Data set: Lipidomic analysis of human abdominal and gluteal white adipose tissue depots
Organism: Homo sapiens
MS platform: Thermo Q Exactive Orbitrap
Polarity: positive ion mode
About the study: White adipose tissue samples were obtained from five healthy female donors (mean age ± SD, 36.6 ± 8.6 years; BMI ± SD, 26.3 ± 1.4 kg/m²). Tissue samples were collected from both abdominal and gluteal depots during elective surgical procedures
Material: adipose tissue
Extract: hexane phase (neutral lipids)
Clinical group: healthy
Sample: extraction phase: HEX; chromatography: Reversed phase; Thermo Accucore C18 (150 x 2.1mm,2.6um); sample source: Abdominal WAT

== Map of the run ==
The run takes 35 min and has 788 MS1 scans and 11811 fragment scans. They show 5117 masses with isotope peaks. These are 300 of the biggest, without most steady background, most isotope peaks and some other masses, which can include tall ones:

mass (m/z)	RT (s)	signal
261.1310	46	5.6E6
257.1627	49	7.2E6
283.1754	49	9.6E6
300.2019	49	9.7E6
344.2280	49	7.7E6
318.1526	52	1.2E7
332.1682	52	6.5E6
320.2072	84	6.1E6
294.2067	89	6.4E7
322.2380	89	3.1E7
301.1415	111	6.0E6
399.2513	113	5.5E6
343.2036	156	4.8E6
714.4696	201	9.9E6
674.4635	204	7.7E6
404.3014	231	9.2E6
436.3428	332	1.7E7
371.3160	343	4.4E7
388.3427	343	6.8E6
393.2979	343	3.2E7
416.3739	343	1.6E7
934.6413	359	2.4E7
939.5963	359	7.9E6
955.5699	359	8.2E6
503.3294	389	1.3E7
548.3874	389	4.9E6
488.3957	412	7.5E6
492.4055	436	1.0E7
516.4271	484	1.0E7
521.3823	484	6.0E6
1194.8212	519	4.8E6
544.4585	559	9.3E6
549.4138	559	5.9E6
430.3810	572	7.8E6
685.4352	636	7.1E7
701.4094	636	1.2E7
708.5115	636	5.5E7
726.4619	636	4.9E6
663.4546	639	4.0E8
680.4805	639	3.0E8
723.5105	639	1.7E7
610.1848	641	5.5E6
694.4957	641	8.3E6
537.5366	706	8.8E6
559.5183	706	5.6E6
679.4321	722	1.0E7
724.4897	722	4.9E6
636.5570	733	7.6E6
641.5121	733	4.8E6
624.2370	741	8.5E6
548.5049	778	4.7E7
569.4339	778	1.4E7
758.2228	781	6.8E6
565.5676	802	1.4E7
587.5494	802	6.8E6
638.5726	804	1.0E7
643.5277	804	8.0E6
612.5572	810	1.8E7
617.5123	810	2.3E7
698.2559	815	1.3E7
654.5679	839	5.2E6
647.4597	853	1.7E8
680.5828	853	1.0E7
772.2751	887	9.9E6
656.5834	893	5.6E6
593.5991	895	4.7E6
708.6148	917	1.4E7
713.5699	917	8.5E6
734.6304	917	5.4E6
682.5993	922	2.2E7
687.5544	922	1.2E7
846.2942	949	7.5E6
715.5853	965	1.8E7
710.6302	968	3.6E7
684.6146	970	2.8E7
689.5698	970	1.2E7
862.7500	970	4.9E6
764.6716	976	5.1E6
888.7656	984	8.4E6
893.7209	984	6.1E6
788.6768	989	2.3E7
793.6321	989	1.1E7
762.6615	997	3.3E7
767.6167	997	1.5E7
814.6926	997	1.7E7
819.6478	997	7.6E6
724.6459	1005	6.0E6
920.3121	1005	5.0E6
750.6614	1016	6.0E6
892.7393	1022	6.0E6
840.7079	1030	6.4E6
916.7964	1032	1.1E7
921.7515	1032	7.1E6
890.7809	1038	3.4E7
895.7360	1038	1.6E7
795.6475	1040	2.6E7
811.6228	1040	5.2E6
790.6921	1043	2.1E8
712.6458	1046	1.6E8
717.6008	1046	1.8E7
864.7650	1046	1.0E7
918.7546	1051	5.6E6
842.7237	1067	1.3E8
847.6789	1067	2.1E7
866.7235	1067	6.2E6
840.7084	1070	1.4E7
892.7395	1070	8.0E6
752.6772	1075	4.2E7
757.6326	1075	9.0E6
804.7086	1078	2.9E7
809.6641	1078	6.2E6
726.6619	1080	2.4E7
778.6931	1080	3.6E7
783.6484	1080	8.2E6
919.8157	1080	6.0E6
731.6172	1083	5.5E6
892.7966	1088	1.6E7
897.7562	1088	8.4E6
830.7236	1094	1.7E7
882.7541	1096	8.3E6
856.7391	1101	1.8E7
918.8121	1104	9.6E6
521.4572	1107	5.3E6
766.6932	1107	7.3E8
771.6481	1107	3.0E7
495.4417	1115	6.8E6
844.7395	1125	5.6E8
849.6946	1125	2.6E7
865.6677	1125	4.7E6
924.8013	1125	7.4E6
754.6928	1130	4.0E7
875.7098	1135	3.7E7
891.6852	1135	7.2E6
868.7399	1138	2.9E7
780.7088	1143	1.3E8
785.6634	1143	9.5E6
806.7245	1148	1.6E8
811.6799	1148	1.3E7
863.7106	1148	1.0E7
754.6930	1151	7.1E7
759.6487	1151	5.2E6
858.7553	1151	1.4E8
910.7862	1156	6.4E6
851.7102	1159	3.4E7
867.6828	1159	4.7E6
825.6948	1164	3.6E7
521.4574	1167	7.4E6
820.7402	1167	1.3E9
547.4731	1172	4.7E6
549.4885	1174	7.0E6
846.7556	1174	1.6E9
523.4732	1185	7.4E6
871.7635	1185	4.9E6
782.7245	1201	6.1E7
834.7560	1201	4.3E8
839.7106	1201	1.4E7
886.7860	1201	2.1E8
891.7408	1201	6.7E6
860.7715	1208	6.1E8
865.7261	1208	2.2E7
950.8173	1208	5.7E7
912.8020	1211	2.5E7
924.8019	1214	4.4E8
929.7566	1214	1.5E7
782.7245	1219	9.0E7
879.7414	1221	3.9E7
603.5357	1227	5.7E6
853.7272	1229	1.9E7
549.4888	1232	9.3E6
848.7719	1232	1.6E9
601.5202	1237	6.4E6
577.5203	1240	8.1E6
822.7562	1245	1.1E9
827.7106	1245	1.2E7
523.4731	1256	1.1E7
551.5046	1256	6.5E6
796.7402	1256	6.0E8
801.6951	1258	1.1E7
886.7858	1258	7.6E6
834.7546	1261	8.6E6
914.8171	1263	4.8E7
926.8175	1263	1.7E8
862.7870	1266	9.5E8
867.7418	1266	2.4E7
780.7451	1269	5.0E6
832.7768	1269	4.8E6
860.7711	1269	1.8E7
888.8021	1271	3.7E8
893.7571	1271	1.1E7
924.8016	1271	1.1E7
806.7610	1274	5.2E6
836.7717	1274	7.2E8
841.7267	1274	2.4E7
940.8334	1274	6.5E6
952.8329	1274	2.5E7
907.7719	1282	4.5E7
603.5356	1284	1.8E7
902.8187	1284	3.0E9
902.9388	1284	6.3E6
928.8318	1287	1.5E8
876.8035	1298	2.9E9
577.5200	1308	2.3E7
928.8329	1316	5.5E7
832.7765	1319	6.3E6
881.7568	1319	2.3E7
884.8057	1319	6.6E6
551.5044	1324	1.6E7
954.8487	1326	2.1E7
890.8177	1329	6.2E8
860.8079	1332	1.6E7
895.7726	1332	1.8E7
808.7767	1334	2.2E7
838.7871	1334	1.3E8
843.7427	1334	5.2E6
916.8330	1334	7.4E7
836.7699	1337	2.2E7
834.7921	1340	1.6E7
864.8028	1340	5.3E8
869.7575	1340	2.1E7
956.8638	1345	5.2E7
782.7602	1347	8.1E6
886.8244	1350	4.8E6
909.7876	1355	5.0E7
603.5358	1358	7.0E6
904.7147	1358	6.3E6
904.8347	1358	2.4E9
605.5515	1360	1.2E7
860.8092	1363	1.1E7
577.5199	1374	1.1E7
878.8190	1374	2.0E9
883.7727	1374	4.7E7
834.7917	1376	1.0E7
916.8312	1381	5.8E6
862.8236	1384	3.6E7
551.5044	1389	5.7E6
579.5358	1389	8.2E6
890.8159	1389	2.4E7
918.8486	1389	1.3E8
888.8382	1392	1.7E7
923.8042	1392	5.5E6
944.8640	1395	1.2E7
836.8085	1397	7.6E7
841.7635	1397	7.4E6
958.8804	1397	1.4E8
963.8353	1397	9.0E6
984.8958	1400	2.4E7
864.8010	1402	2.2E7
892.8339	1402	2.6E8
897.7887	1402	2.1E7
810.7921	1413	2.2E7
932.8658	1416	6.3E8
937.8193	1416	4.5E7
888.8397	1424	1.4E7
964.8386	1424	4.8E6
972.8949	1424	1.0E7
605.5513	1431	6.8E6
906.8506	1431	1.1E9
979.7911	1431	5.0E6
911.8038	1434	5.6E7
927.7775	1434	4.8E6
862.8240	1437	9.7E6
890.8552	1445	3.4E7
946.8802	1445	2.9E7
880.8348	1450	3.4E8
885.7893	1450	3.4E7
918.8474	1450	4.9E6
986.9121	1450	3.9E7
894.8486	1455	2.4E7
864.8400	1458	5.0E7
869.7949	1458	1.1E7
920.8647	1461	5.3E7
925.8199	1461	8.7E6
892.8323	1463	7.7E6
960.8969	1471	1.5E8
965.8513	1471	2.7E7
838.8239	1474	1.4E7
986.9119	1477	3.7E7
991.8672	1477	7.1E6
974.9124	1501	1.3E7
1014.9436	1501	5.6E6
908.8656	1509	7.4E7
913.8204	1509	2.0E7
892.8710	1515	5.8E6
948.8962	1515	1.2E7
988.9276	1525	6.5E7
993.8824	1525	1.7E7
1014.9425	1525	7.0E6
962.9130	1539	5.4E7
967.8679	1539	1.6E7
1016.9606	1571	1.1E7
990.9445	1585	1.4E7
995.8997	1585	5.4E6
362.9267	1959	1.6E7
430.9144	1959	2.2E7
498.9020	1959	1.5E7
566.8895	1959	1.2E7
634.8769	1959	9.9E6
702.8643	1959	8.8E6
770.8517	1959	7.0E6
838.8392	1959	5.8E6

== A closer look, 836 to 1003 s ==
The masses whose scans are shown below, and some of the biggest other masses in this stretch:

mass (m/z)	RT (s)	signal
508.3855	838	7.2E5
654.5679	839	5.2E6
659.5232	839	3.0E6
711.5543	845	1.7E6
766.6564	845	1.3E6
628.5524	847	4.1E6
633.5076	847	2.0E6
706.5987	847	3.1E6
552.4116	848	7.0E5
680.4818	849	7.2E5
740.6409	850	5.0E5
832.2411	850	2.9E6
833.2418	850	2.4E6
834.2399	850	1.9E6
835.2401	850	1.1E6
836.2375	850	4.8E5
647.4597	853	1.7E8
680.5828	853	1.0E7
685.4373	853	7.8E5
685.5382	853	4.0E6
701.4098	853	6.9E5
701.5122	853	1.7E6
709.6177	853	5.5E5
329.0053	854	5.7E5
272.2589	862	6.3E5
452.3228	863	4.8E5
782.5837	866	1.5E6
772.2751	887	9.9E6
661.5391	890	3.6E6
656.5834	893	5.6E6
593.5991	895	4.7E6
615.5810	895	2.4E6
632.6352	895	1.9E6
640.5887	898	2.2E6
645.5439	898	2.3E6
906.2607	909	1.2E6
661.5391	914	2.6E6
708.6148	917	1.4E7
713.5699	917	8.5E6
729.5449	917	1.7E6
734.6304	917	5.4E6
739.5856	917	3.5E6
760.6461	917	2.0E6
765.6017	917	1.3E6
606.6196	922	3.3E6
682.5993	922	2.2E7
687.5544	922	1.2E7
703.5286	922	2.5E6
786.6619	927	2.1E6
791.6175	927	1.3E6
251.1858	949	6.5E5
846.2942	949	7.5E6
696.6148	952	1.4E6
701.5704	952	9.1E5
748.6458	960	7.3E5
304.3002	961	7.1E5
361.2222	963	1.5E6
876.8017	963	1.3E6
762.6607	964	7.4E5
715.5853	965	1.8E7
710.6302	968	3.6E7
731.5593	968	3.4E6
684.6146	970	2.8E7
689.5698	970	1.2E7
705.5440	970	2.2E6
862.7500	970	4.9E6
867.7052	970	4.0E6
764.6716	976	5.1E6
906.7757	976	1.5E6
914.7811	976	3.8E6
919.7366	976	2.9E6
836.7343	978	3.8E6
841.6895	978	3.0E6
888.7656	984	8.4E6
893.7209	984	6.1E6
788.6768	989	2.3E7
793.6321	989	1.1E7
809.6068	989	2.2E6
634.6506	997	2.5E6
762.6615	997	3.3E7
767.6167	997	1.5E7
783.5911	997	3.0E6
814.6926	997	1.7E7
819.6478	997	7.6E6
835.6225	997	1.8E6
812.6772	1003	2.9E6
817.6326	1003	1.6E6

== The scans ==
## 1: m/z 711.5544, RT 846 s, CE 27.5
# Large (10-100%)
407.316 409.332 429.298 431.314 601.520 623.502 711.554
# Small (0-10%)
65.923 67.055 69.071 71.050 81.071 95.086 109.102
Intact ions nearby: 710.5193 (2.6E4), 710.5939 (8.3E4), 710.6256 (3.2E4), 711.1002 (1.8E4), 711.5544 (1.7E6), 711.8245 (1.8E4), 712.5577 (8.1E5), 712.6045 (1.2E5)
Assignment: Ion formula probably C43H76NaO6+.
Peak assignments: m/z 67.055 C5H7+; m/z 69.071 C5H9+; m/z 71.050 C4H7O+; m/z 81.071 C6H9+; m/z 95.086 C7H11+; m/z 109.102 C8H13+; m/z 429.298 C25H42NaO4+; m/z 431.314 C25H44NaO4+; m/z 623.502 C39H68NaO4+ loss of C4H8O2; m/z 711.554 C43H76NaO6+ (precursor)

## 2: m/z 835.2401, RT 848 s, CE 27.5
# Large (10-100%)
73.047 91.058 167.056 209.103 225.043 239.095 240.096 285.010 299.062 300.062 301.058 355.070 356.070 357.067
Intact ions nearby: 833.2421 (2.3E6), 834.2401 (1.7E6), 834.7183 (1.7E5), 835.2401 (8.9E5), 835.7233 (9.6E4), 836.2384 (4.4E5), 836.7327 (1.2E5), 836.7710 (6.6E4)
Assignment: No confident formula. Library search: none.

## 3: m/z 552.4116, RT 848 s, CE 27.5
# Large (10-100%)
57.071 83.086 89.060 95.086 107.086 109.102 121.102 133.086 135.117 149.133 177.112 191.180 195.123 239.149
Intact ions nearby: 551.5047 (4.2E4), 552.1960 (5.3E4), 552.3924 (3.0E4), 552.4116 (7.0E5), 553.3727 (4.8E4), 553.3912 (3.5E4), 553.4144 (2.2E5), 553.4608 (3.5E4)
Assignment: Ion formula probably C28H58NO9+.
Peak assignments: m/z 57.071 C4H9+; m/z 83.086 C6H11+; m/z 89.060 C4H9O2+; m/z 95.086 C7H11+; m/z 107.086 C8H11+; m/z 109.102 C8H13+; m/z 133.086 C6H13O3+; m/z 149.133 C11H17+; m/z 177.112 C8H17O4+; m/z 191.180 C14H23+; m/z 195.123 C8H19O5+; m/z 239.149 C10H23O6+

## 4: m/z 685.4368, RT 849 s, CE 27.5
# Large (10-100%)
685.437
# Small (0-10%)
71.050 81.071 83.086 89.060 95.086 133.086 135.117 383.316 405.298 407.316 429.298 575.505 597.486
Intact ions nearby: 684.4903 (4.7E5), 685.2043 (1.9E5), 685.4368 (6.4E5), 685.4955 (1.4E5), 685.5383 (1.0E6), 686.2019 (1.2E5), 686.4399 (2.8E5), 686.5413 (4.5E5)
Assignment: The ion is C42H63NaO4P+. This ion alone may not settle the call. The spectrum may be mixed.

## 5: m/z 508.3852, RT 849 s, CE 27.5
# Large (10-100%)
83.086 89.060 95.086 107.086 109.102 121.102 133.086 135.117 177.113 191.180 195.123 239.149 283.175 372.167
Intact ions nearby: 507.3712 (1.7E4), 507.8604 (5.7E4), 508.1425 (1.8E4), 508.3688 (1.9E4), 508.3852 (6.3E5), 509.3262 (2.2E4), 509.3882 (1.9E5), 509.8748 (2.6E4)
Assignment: Ion C26H54NO8+, likely [M+NH4]+ of C26H50O8; structure open.
Peak assignments: m/z 83.086 C6H11+; m/z 89.060 C4H9O2+; m/z 95.086 C7H11+; m/z 107.086 C8H11+; m/z 109.102 C8H13+; m/z 133.086 C6H13O3+; m/z 177.113 C8H17O4+; m/z 191.180 C14H23+; m/z 195.123 C8H19O5+; m/z 239.149 C10H23O6+

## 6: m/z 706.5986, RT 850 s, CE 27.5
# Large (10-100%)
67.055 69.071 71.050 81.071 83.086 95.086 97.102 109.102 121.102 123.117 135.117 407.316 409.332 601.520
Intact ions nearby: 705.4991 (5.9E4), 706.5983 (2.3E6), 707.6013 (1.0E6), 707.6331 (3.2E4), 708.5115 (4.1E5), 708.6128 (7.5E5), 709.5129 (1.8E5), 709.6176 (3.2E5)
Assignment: Lipid: TG 40:3 (C43H76O6, [M+NH4]+).
Peak assignments: m/z 67.055 C5H7+; m/z 69.071 C5H9+; m/z 71.050 C4H7O+; m/z 81.071 C6H9+; m/z 83.086 C6H11+; m/z 95.086 C7H11+; m/z 97.102 C7H13+; m/z 109.102 C8H13+; m/z 407.316 C25H43O4+; m/z 409.332 C25H45O4+; m/z 601.520 C39H69O4+ loss of C4H11NO2

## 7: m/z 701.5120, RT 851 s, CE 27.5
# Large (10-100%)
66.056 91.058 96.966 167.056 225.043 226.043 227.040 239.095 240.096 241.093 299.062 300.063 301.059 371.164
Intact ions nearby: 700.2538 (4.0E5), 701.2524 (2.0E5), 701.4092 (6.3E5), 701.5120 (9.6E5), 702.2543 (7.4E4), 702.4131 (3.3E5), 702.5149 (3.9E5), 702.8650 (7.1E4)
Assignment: The ion is C41H74KO6+. This ion alone may not settle the call. Some main peaks are unassigned, so the spectrum may be mixed.

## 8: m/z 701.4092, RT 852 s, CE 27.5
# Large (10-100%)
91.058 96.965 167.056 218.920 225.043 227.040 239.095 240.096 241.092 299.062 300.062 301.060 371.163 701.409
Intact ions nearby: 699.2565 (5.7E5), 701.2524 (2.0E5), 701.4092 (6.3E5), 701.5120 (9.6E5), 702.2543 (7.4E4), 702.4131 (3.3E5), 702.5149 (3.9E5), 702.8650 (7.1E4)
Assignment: Ion formula probably C42H63KO4P+. This ion alone may not settle the call. The spectrum may be mixed.

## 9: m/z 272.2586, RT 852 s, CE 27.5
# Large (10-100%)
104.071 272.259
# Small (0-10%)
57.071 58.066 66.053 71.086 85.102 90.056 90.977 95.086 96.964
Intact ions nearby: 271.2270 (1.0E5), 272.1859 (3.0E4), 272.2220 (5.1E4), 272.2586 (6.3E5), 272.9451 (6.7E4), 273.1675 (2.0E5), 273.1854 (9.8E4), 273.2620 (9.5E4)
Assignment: [M+H]+ of C16H33NO2; a weak lead is 2-(Dodecyldimethylammonio)acetate, CCCCCCCCCCCC[N+](C)(C)CC(=O)[O-] or something close to it. Class: Carboxylic acids and derivatives.
Peak assignments: m/z 57.071 C4H9+; m/z 58.066 C3H8N+; m/z 71.086 C5H11+; m/z 85.102 C6H13+ loss of C10H21NO2; m/z 90.056 C3H8NO2+ loss of C13H26; m/z 95.086 C7H11+; m/z 104.071 C4H10NO2+ loss of C12H24; m/z 272.259 C16H34NO2+ (precursor)

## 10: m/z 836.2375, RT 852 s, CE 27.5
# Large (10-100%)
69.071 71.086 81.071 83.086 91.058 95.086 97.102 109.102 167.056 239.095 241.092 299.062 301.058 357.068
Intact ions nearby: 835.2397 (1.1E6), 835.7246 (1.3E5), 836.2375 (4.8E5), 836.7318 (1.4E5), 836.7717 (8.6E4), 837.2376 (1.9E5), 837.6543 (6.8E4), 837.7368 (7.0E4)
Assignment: Small ions: 109.102 C8H13+, 97.102 C7H13+, 95.086 C7H11+, 83.086 C6H11+, 81.071 C6H9+, 71.086 C5H11+, 69.071 C5H9+. No confident formula. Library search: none.

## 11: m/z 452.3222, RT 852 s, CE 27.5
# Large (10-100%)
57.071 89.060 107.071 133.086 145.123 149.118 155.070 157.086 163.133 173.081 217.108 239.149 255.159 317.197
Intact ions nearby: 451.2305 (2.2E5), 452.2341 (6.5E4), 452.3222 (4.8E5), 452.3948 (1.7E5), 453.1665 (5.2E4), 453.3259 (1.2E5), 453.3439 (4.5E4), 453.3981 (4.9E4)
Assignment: [M+NH4]+ of C22H42O8, probably Bis[2-(2-butoxyethoxy)ethyl] hexandioate, CCCCOCCOCCOC(=O)CCCCC(=O)OCCOCCOCCCC.
Chance of each structure for C22H42O8 [M+NH4]+: Bis[2-(2-butoxyethoxy)ethyl] hexandioate, CCCCOCCOCCOC(=O)CCCCC(=O)OCCOCCOCCCC, p=0.72; something else, p=0.28
Peak assignments: m/z 57.071 C4H9+; m/z 89.060 C4H9O2+; m/z 107.071 C4H11O3+; m/z 133.086 C6H13O3+; m/z 145.123 C8H17O2+; m/z 149.118 C7H17O3+; m/z 155.070 C8H11O3+; m/z 157.086 C8H13O3+; m/z 163.133 C8H19O3+; m/z 173.081 C8H13O4+; m/z 217.108 C10H17O5+; m/z 239.149 C10H23O6+

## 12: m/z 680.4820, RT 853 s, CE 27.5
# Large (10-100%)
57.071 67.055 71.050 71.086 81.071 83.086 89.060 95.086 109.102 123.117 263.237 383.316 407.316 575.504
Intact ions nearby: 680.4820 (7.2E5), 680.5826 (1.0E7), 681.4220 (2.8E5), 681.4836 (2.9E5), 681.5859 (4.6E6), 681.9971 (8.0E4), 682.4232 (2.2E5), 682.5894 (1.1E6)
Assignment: The ion is C42H67NO4P+. This ion alone may not settle the call. The spectrum may be mixed.
Peak assignments: m/z 57.071 C4H9+; m/z 67.055 C5H7+; m/z 71.050 C4H7O+; m/z 71.086 C5H11+; m/z 81.071 C6H9+; m/z 83.086 C6H11+; m/z 95.086 C7H11+; m/z 109.102 C8H13+; m/z 263.237 C18H31O+

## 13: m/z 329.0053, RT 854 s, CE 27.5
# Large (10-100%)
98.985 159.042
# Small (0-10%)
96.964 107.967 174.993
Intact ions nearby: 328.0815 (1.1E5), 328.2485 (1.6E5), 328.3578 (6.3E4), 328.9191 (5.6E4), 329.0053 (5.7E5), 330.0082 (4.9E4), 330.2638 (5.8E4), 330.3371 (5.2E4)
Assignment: Ion formula probably C9H19Cl3O4P+. Class: Organic phosphoric acids and derivatives. The selected precursor is its M+2 isotope peak.

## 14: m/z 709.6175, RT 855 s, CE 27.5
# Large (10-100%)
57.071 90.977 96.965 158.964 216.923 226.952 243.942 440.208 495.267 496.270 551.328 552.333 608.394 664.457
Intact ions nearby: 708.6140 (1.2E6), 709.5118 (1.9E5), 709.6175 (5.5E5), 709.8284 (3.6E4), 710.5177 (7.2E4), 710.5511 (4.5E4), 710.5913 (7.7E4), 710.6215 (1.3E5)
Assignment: Ion formula probably C43H82NO6+. The selected precursor is its M+1 isotope peak.

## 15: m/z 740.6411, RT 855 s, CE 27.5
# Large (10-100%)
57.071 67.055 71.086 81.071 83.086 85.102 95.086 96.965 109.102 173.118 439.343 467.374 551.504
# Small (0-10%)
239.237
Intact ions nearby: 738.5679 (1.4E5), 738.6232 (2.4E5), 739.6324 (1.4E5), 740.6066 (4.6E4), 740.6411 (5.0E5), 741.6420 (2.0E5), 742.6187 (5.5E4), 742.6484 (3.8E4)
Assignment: Ion formula probably C44H86NO7+.
Peak assignments: m/z 57.071 C4H9+; m/z 67.055 C5H7+; m/z 71.086 C5H11+; m/z 81.071 C6H9+; m/z 83.086 C6H11+; m/z 85.102 C6H13+; m/z 95.086 C7H11+; m/z 109.102 C8H13+; m/z 173.118 C9H17O3+; m/z 439.343 C26H47O5+; m/z 467.374 C28H51O5+; m/z 551.504 C35H67O4+ loss of C9H19NO3

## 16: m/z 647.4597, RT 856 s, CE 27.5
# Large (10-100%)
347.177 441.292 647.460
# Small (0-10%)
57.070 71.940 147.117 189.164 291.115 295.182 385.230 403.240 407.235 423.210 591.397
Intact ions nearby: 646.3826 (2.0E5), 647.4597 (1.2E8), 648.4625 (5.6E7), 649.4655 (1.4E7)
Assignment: Tentatively Irgafos 168, CC(C)(C)c1ccc(OP(Oc2ccc(C(C)(C)C)cc2C(C)(C)C)Oc2ccc(C(C)(C)C)cc2C(C)(C)C)c(C(C)(C)C)c1 (C42H63O3P, [M+H]+). Class: Benzene and substituted derivatives.
Chance of each structure for C42H63O3P [M+H]+: Irgafos 168, CC(C)(C)c1ccc(OP(Oc2ccc(C(C)(C)C)cc2C(C)(C)C)Oc2ccc(C(C)(C)C)cc2C(C)(C)C)c(C(C)(C)C)c1, p=0.60; tris(3,5-ditert-butylphenyl) phosphite, CC(C)(C)c1cc(OP(Oc2cc(C(C)(C)C)cc(C(C)(C)C)c2)Oc2cc(C(C)(C)C)cc(C(C)(C)C)c2)cc(C(C)(C)C)c1, p=0.04; something else, p=0.36
Peak assignments: m/z 57.070 C4H9+; m/z 147.117 C11H15+; m/z 189.164 C14H21+; m/z 291.115 C16H20O3P+; m/z 423.210 C26H32O3P+; m/z 647.460 C42H64O3P+ (precursor)

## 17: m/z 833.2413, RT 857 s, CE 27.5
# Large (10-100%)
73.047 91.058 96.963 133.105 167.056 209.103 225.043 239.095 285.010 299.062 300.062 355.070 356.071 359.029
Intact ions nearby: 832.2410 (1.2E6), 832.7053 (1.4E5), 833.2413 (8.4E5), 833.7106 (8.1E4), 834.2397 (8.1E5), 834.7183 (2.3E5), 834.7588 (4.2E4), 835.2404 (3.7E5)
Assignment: No confident formula. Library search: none.

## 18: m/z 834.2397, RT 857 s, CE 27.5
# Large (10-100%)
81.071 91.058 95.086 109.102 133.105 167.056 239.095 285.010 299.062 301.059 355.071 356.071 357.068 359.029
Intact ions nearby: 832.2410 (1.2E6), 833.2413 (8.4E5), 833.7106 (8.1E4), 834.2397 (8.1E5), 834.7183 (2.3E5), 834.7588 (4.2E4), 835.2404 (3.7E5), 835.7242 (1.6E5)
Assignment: Small ions: 109.102 C8H13+, 95.086 C7H11+, 81.071 C6H9+. No confident formula. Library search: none.

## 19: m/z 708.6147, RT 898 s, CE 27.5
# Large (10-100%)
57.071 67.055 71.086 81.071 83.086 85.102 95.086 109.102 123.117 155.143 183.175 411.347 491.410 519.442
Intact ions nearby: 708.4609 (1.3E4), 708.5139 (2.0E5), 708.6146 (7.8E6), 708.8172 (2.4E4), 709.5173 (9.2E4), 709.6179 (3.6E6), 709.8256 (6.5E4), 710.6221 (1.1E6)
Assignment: triacylglycerol; TG 40:2; C43H78O6; [M+NH4]+. Sum composition; the individual chains are not resolved.
Peak assignments: m/z 57.071 C4H9+; m/z 67.055 C5H7+; m/z 71.086 C5H11+; m/z 81.071 C6H9+; m/z 83.086 C6H11+; m/z 85.102 C6H13+; m/z 95.086 C7H11+; m/z 109.102 C8H13+; m/z 155.143 C10H19O+; m/z 183.175 C12H23O+; m/z 411.347 C25H47O4+; m/z 491.410 C31H55O4+; m/z 519.442 C33H59O4+ loss of C10H23NO2

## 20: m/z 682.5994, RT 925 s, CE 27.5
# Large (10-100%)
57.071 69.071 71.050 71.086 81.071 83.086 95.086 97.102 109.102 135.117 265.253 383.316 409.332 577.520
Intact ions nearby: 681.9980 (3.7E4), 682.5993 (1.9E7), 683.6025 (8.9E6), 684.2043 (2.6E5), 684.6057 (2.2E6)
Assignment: Ion C41H80NO6+, likely [M+NH4]+ of C41H76O6; structure open. Class: Glycerolipids.
Peak assignments: m/z 57.071 C4H9+; m/z 69.071 C5H9+; m/z 71.050 C4H7O+; m/z 71.086 C5H11+; m/z 81.071 C6H9+; m/z 83.086 C6H11+; m/z 95.086 C7H11+; m/z 97.102 C7H13+; m/z 109.102 C8H13+; m/z 265.253 C18H33O+; m/z 383.316 C23H43O4+; m/z 409.332 C25H45O4+; m/z 577.520 C37H69O4+ loss of C4H11NO2

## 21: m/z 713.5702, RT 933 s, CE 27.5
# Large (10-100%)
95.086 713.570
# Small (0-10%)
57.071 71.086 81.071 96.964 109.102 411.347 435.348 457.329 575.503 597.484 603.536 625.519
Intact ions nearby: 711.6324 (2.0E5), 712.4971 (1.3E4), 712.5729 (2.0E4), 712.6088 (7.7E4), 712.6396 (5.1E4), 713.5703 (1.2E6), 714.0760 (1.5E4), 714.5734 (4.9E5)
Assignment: This mass peaks at the same time as that of scan 19, and together they fit one molecule, C43H78O6, as [M+NH4]+ there and [M+Na]+ here. The ion is then C43H78NaO6+.
Peak assignments: m/z 57.071 C4H9+; m/z 71.086 C5H11+; m/z 81.071 C6H9+; m/z 95.086 C7H11+; m/z 109.102 C8H13+; m/z 411.347 C23H48NaO4+; m/z 575.503 C35H68NaO4+ loss of C8H10O2; m/z 625.519 C39H70NaO4+ loss of C4H8O2; m/z 713.570 C43H78NaO6+ (precursor)

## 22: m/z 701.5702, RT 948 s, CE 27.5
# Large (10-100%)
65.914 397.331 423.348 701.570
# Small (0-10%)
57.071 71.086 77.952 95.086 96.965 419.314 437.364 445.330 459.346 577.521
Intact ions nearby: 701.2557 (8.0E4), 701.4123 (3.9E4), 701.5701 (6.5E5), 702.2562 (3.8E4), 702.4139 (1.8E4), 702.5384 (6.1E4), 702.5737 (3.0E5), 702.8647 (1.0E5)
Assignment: Ion formula probably C42H78NaO6+.
Peak assignments: m/z 57.071 C4H9+; m/z 71.086 C5H11+; m/z 95.086 C7H11+; m/z 397.331 C22H46NaO4+; m/z 419.314 C24H44NaO4+; m/z 437.364 C27H49O4+; m/z 445.330 C26H46NaO4+; m/z 459.346 C27H48NaO4+; m/z 701.570 C42H78NaO6+ (precursor)

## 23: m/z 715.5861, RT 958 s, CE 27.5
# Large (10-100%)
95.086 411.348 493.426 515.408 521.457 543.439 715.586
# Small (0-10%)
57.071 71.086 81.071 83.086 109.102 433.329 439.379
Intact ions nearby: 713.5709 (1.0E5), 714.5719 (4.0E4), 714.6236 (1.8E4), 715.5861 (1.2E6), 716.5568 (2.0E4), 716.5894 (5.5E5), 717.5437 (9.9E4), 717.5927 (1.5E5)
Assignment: Ion C43H80NaO6+, likely [M+Na]+ of C43H80O6; structure open. Class: Glycerolipids.
Peak assignments: m/z 57.071 C4H9+; m/z 71.086 C5H11+; m/z 81.071 C6H9+; m/z 83.086 C6H11+; m/z 95.086 C7H11+; m/z 109.102 C8H13+; m/z 515.408 C31H56NaO4+; m/z 543.439 C33H60NaO4+ loss of C10H20O2; m/z 715.586 C43H80NaO6+ (precursor)

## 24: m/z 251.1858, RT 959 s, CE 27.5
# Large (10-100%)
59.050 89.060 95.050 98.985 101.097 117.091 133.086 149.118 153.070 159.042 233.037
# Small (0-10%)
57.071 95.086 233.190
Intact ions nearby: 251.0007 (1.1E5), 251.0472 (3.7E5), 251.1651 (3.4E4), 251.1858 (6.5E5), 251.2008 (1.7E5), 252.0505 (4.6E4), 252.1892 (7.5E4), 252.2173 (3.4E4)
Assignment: Ion C12H27O5+, likely [M+H]+ of C12H26O5; structure open. Class: Organooxygen compounds.
Chance of each structure for C12H26O5 [M+H]+: Tetrapropylene glycol, CC(O)COC(C)COC(C)COC(C)CO, p=0.31; 1-[2-[2-(2-hydroxypropoxy)propoxy]propoxy]propan-2-ol, CC(O)COCC(C)OCC(C)OCC(C)O, p=0.06; 3-[3-[3-(3-hydroxypropoxy)propoxy]propoxy]propan-1-ol, OCCCOCCCOCCCOCCCO, p=0.05; CC(O)COC(C)COCC(C)OCC(C)O, p=0.03; something else, p=0.55
Peak assignments: m/z 57.071 C4H9+ loss of C8H18O5; m/z 59.050 C3H7O+ loss of C9H20O4; m/z 89.060 C4H9O2+ loss of C8H18O3; m/z 95.050 C6H7O+; m/z 95.086 C7H11+; m/z 101.097 C6H13O+ loss of C6H14O4; m/z 117.091 C6H13O2+ loss of C6H14O3; m/z 133.086 C6H13O3+ loss of C6H14O2; m/z 149.118 C7H17O3+ loss of C5H10O2

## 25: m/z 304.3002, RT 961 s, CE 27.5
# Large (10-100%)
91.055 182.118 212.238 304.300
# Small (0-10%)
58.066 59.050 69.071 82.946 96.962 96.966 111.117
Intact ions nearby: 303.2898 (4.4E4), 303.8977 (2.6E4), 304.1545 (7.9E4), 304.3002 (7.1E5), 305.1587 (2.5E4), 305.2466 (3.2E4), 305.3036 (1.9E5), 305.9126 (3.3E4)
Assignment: Benzododecinium, CCCCCCCCCCCC[N+](C)(C)Cc1ccccc1 or a close isomer (C21H38N, [M]+). Class: Benzene and substituted derivatives.
Peak assignments: m/z 58.066 C3H8N+; m/z 69.071 C5H9+; m/z 91.055 C7H7+; m/z 111.117 C8H15+ loss of C13H23N; m/z 212.238 C14H30N+ loss of C7H8; m/z 304.300 C21H38N+ (precursor)

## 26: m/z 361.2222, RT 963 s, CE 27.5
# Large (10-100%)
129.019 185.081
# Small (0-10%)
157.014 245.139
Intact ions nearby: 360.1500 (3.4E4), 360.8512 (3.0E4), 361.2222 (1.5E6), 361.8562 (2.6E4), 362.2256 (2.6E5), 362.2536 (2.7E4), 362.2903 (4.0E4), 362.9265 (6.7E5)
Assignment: Tributyl citrate, C18H32O7, [M+H]+, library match (level 2). SMILES CCCCOC(=O)CC(O)(CC(=O)OCCCC)C(=O)OCCCC. Belongs to Organic acids and derivatives / Carboxylic acids and derivatives.
Peak assignments: m/z 129.019 C5H5O4+; m/z 157.014 C6H5O5+; m/z 185.081 C9H13O4+ loss of C9H20O3

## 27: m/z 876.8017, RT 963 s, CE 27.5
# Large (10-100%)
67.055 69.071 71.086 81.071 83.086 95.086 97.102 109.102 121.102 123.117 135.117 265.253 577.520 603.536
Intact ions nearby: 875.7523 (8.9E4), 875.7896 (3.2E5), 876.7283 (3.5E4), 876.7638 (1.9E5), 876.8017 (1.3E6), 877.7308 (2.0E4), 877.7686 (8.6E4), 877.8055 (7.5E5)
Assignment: Lipid: TG 52:2 (C55H102O6, [M+NH4]+).
Peak assignments: m/z 67.055 C5H7+; m/z 69.071 C5H9+; m/z 71.086 C5H11+; m/z 81.071 C6H9+; m/z 83.086 C6H11+; m/z 95.086 C7H11+; m/z 97.102 C7H13+; m/z 109.102 C8H13+; m/z 265.253 C18H33O+; m/z 577.520 C37H69O4+; m/z 603.536 C39H71O4+

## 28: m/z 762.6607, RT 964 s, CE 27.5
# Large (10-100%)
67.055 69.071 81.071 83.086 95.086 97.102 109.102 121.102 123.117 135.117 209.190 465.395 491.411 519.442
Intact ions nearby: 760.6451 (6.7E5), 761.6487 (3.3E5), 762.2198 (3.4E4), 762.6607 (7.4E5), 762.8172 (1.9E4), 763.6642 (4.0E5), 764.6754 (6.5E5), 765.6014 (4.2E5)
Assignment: Lipid: TG 44:3 (C47H84O6, [M+NH4]+).
Peak assignments: m/z 67.055 C5H7+; m/z 69.071 C5H9+; m/z 81.071 C6H9+; m/z 83.086 C6H11+; m/z 95.086 C7H11+; m/z 97.102 C7H13+; m/z 109.102 C8H13+; m/z 209.190 C14H25O+; m/z 465.395 C29H53O4+; m/z 491.411 C31H55O4+; m/z 519.442 C33H59O4+

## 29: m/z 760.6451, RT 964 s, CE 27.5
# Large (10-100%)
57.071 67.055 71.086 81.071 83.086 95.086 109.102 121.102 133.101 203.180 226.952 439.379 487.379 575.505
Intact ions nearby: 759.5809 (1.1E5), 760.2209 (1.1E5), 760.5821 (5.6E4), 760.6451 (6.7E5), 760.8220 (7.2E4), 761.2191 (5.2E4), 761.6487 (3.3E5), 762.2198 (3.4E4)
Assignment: Ion formula probably C47H86NO6+.
Peak assignments: m/z 57.071 C4H9+; m/z 67.055 C5H7+; m/z 71.086 C5H11+; m/z 81.071 C6H9+; m/z 83.086 C6H11+; m/z 95.086 C7H11+; m/z 109.102 C8H13+; m/z 133.101 C10H13+; m/z 203.180 C15H23+; m/z 439.379 C27H51O4+; m/z 575.505 C37H67O4+ loss of C10H19NO2

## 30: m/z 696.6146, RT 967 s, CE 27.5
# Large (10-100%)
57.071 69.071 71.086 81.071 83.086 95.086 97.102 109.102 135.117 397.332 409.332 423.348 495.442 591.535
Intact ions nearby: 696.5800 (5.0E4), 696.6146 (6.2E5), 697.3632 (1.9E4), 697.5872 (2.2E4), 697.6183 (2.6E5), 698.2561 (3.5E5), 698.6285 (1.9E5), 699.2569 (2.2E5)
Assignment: triacylglycerol; TG 39:1; C42H78O6; [M+NH4]+.
Peak assignments: m/z 57.071 C4H9+; m/z 69.071 C5H9+; m/z 71.086 C5H11+; m/z 81.071 C6H9+; m/z 83.086 C6H11+; m/z 95.086 C7H11+; m/z 97.102 C7H13+; m/z 109.102 C8H13+; m/z 397.332 C24H45O4+; m/z 409.332 C25H45O4+; m/z 423.348 C26H47O4+; m/z 495.442 C31H59O4+; m/z 591.535 C38H71O4+ loss of C4H11NO2

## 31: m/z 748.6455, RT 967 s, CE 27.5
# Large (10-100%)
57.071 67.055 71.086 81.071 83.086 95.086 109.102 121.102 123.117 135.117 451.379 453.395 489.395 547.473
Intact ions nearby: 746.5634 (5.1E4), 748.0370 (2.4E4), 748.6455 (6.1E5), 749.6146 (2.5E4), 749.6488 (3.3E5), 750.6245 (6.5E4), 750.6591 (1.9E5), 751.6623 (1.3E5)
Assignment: Level 3: TG 43:3 | C46H82O6 | [M+NH4]+. Only the total of carbons and double bonds is known.
Peak assignments: m/z 57.071 C4H9+; m/z 67.055 C5H7+; m/z 71.086 C5H11+; m/z 81.071 C6H9+; m/z 83.086 C6H11+; m/z 95.086 C7H11+; m/z 109.102 C8H13+; m/z 451.379 C28H51O4+; m/z 453.395 C28H53O4+; m/z 489.395 C31H53O4+; m/z 547.473 C35H63O4+

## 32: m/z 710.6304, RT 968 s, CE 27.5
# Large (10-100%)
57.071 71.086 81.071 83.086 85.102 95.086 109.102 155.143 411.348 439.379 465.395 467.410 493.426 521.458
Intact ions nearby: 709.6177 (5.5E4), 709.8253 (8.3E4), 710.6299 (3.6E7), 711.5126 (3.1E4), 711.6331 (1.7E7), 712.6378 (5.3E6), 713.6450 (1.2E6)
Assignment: Appears at about the same time as scan 23, and the two masses fit one molecule, C43H80O6, as [M+Na]+ there and [M+NH4]+ here. triacylglycerol; TG 40:1; C43H80O6; [M+NH4]+.
Peak assignments: m/z 57.071 C4H9+; m/z 71.086 C5H11+; m/z 81.071 C6H9+; m/z 83.086 C6H11+; m/z 85.102 C6H13+; m/z 95.086 C7H11+; m/z 109.102 C8H13+; m/z 155.143 C10H19O+; m/z 411.348 C25H47O4+; m/z 439.379 C27H51O4+; m/z 465.395 C29H53O4+; m/z 467.410 C29H55O4+; m/z 493.426 C31H57O4+; m/z 521.458 C33H61O4+ loss of C10H23NO2

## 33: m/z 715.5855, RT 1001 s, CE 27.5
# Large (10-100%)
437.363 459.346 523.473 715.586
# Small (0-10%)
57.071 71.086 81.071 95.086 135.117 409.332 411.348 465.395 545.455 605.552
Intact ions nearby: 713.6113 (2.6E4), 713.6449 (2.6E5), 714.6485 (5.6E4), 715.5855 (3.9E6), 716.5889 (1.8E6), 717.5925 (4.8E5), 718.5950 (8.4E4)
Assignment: This mass peaks at the same time as that of scan 32, and together they fit one molecule, C43H80O6, as [M+NH4]+ there and [M+Na]+ here. So this ion is probably C43H80NaO6+.
Peak assignments: m/z 57.071 C4H9+; m/z 71.086 C5H11+; m/z 81.071 C6H9+; m/z 95.086 C7H11+; m/z 459.346 C27H48NaO4+; m/z 545.455 C33H62NaO4+ loss of C10H18O2; m/z 715.586 C43H80NaO6+ (precursor)

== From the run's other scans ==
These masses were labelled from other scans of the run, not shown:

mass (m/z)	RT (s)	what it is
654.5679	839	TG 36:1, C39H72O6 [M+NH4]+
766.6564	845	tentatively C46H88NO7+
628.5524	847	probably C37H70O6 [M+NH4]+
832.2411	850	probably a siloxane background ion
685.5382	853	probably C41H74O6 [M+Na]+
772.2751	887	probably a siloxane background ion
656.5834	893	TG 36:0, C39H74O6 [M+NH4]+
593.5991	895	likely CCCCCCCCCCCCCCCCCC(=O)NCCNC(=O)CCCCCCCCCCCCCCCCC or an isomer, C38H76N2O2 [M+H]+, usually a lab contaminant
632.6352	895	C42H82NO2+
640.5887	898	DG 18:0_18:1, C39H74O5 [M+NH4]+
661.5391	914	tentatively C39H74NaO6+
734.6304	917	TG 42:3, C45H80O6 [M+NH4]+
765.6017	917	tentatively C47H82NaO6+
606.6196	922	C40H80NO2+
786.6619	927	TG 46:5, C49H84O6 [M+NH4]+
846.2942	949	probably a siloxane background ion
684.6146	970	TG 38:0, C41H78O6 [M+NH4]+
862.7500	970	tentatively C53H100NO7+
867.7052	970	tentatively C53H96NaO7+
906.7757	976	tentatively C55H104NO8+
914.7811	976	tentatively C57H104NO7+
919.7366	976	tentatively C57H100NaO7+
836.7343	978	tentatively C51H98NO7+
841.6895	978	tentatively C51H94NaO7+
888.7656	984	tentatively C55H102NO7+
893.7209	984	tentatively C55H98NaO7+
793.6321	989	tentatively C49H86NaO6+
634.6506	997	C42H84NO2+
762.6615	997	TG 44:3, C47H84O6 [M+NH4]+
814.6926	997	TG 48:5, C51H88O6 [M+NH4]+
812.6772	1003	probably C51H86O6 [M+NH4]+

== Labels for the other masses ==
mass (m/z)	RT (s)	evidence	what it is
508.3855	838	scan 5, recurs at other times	probably C26H50O8 [M+NH4]+ (perhaps background, or a peak's tail)
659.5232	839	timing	probably [M+Na]+ of the molecule that gives 654.5679 (TG 36:1)
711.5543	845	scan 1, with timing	probably [M+Na]+ of the molecule that gives 706.5987 (TG 40:3)
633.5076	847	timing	probably [M+Na]+ of the molecule that gives 628.5524 (C37H70O6)
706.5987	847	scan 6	TG 40:3, C43H76O6 [M+NH4]+
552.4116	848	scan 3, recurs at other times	tentatively C28H58NO9+ (perhaps background, or a peak's tail)
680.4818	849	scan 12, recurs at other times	probably C42H67NO4P+ (the spectrum may be mixed) (perhaps background, or a peak's tail)
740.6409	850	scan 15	tentatively C44H86NO7+
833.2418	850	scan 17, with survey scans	probably an isotope peak of 832.2411
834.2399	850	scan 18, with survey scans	probably an isotope peak of 832.2411
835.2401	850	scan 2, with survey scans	probably an isotope peak of 832.2411
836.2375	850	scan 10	no label
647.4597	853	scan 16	tentatively Irgafos 168, C42H63O3P [M+H]+, usually a lab contaminant
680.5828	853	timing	probably [M+NH4]+ of the molecule that gives 685.5382 (C41H74O6)
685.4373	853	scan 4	probably C42H63NaO4P+ (the spectrum may be mixed)
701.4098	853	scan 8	tentatively C42H63KO4P+ (the spectrum may be mixed)
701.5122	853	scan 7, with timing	probably [M+K]+ of the molecule that gives 685.5382 (C41H74O6)
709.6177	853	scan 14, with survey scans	probably an isotope peak of 708.6125
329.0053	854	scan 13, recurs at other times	perhaps an isotope peak of C9H19Cl3O4P+ (perhaps background, or a peak's tail)
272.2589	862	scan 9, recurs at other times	tentatively 2-(Dodecyldimethylammonio)acetate or an isomer, C16H33NO2 [M+H]+, usually a lab contaminant (perhaps background, or a peak's tail)
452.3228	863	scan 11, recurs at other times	likely Bis[2-(2-butoxyethoxy)ethyl] hexandioate, C22H42O8 [M+NH4]+, usually a lab contaminant (perhaps background, or a peak's tail)
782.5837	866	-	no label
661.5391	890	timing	probably [M+Na]+ of the molecule that gives 656.5834 (TG 36:0)
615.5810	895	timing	probably [M+Na]+ of the molecule that gives 593.5991 (C38H76N2O2), usually a lab contaminant
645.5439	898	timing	probably [M+Na]+ of the molecule that gives 640.5887 (DG 18:0_18:1)
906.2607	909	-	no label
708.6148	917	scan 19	TG 40:2, C43H78O6 [M+NH4]+
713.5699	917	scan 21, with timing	probably [M+Na]+ of the molecule that gives 708.6148 (TG 40:2)
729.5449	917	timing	probably [M+K]+ of the molecule that gives 708.6148 (TG 40:2)
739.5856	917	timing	probably [M+Na]+ of the molecule that gives 734.6304 (TG 42:3)
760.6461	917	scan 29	tentatively C47H86NO6+
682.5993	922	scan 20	probably C41H76O6 [M+NH4]+
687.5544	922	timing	probably [M+Na]+ of the molecule that gives 682.5993 (C41H76O6)
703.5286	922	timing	probably [M+K]+ of the molecule that gives 682.5993 (C41H76O6)
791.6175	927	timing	probably [M+Na]+ of the molecule that gives 786.6619 (TG 46:5)
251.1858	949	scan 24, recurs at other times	probably C12H26O5 [M+H]+ (perhaps background, or a peak's tail)
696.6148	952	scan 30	TG 39:1, C42H78O6 [M+NH4]+
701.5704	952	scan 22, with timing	probably [M+Na]+ of the molecule that gives 696.6148 (TG 39:1)
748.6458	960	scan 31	TG 43:3, C46H82O6 [M+NH4]+
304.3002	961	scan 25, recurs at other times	Benzododecinium or an isomer, C21H38N [M]+, usually a lab contaminant (perhaps background, or a peak's tail)
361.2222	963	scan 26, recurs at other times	putatively Tributyl citrate, C18H32O7 [M+H]+, usually a lab contaminant (perhaps background, or a peak's tail)
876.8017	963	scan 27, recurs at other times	TG 52:2, C55H102O6 [M+NH4]+ (perhaps background, or a peak's tail)
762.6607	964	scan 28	TG 44:3, C47H84O6 [M+NH4]+
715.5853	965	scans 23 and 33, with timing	probably [M+Na]+ of the molecule that gives 710.6302 (TG 40:1)
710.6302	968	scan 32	TG 40:1, C43H80O6 [M+NH4]+
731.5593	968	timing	probably [M+K]+ of the molecule that gives 710.6302 (TG 40:1)
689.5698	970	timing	probably [M+Na]+ of the molecule that gives 684.6146 (TG 38:0)
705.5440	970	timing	probably [M+K]+ of the molecule that gives 684.6146 (TG 38:0)
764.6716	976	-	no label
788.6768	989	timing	probably [M+NH4]+ of the molecule that gives 793.6321 (tentatively C49H86O6)
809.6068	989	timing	probably [M+K]+ of the molecule that gives 793.6321 (tentatively C49H86O6)
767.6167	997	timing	probably [M+Na]+ of the molecule that gives 762.6615 (TG 44:3)
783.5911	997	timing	probably [M+K]+ of the molecule that gives 762.6615 (TG 44:3)
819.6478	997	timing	probably [M+Na]+ of the molecule that gives 814.6926 (TG 48:5)
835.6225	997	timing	probably [M+K]+ of the molecule that gives 814.6926 (TG 48:5)
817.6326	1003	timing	probably [M+Na]+ of the molecule that gives 812.6772 (C51H86O6)

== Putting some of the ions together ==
- At 839 s, 2 masses probably come from one molecule, TG 36:1 (C39H72O6): 654.5679 [M+NH4]+ and 659.5232 [M+Na]+.
- At 847 s, 2 masses probably come from one molecule, TG 40:3 (C43H76O6): 706.5987 [M+NH4]+ and 711.5543 [M+Na]+.
- At 847 s, 2 masses probably come from one molecule, C37H70O6: 628.5524 [M+NH4]+ and 633.5076 [M+Na]+.
- At 853 s, 3 masses probably come from one molecule, C41H74O6: 685.5382 [M+Na]+, 680.5828 [M+NH4]+ and 701.5122 [M+K]+.
- At 893 s, 2 masses probably come from one molecule, TG 36:0 (C39H74O6): 656.5834 [M+NH4]+ and 661.5391 [M+Na]+.
- At 895 s, 2 masses probably come from one molecule, likely CCCCCCCCCCCCCCCCCC(=O)NCCNC(=O)CCCCCCCCCCCCCCCCC or an isomer (C38H76N2O2), usually a lab contaminant: 593.5991 [M+H]+ and 615.5810 [M+Na]+.
- At 898 s, 2 masses probably come from one molecule, DG 18:0_18:1 (C39H74O5): 640.5887 [M+NH4]+ and 645.5439 [M+Na]+.
- At 917 s, 3 masses probably come from one molecule, TG 40:2 (C43H78O6): 708.6148 [M+NH4]+, 713.5699 [M+Na]+ and 729.5449 [M+K]+.
- At 917 s, 2 masses probably come from one molecule, TG 42:3 (C45H80O6): 734.6304 [M+NH4]+ and 739.5856 [M+Na]+.
- At 922 s, 3 masses probably come from one molecule, C41H76O6: 682.5993 [M+NH4]+, 687.5544 [M+Na]+ and 703.5286 [M+K]+.
- At 927 s, 2 masses probably come from one molecule, TG 46:5 (C49H84O6): 786.6619 [M+NH4]+ and 791.6175 [M+Na]+.
- At 952 s, 2 masses probably come from one molecule, TG 39:1 (C42H78O6): 696.6148 [M+NH4]+ and 701.5704 [M+Na]+.
- At 968 s, 3 masses probably come from one molecule, TG 40:1 (C43H80O6): 710.6302 [M+NH4]+, 715.5853 [M+Na]+ and 731.5593 [M+K]+.
- At 970 s, 3 masses probably come from one molecule, TG 38:0 (C41H78O6): 684.6146 [M+NH4]+, 689.5698 [M+Na]+ and 705.5440 [M+K]+.
- At 989 s, 3 masses probably come from one molecule, C49H86O6: 793.6321 [M+Na]+, 788.6768 [M+NH4]+ and 809.6068 [M+K]+.
- At 997 s, 3 masses probably come from one molecule, TG 44:3 (C47H84O6): 762.6615 [M+NH4]+, 767.6167 [M+Na]+ and 783.5911 [M+K]+.
- At 997 s, 3 masses probably come from one molecule, TG 48:5 (C51H88O6): 814.6926 [M+NH4]+, 819.6478 [M+Na]+ and 835.6225 [M+K]+.
- At 1003 s, 2 masses probably come from one molecule, C51H86O6: 812.6772 [M+NH4]+ and 817.6326 [M+Na]+.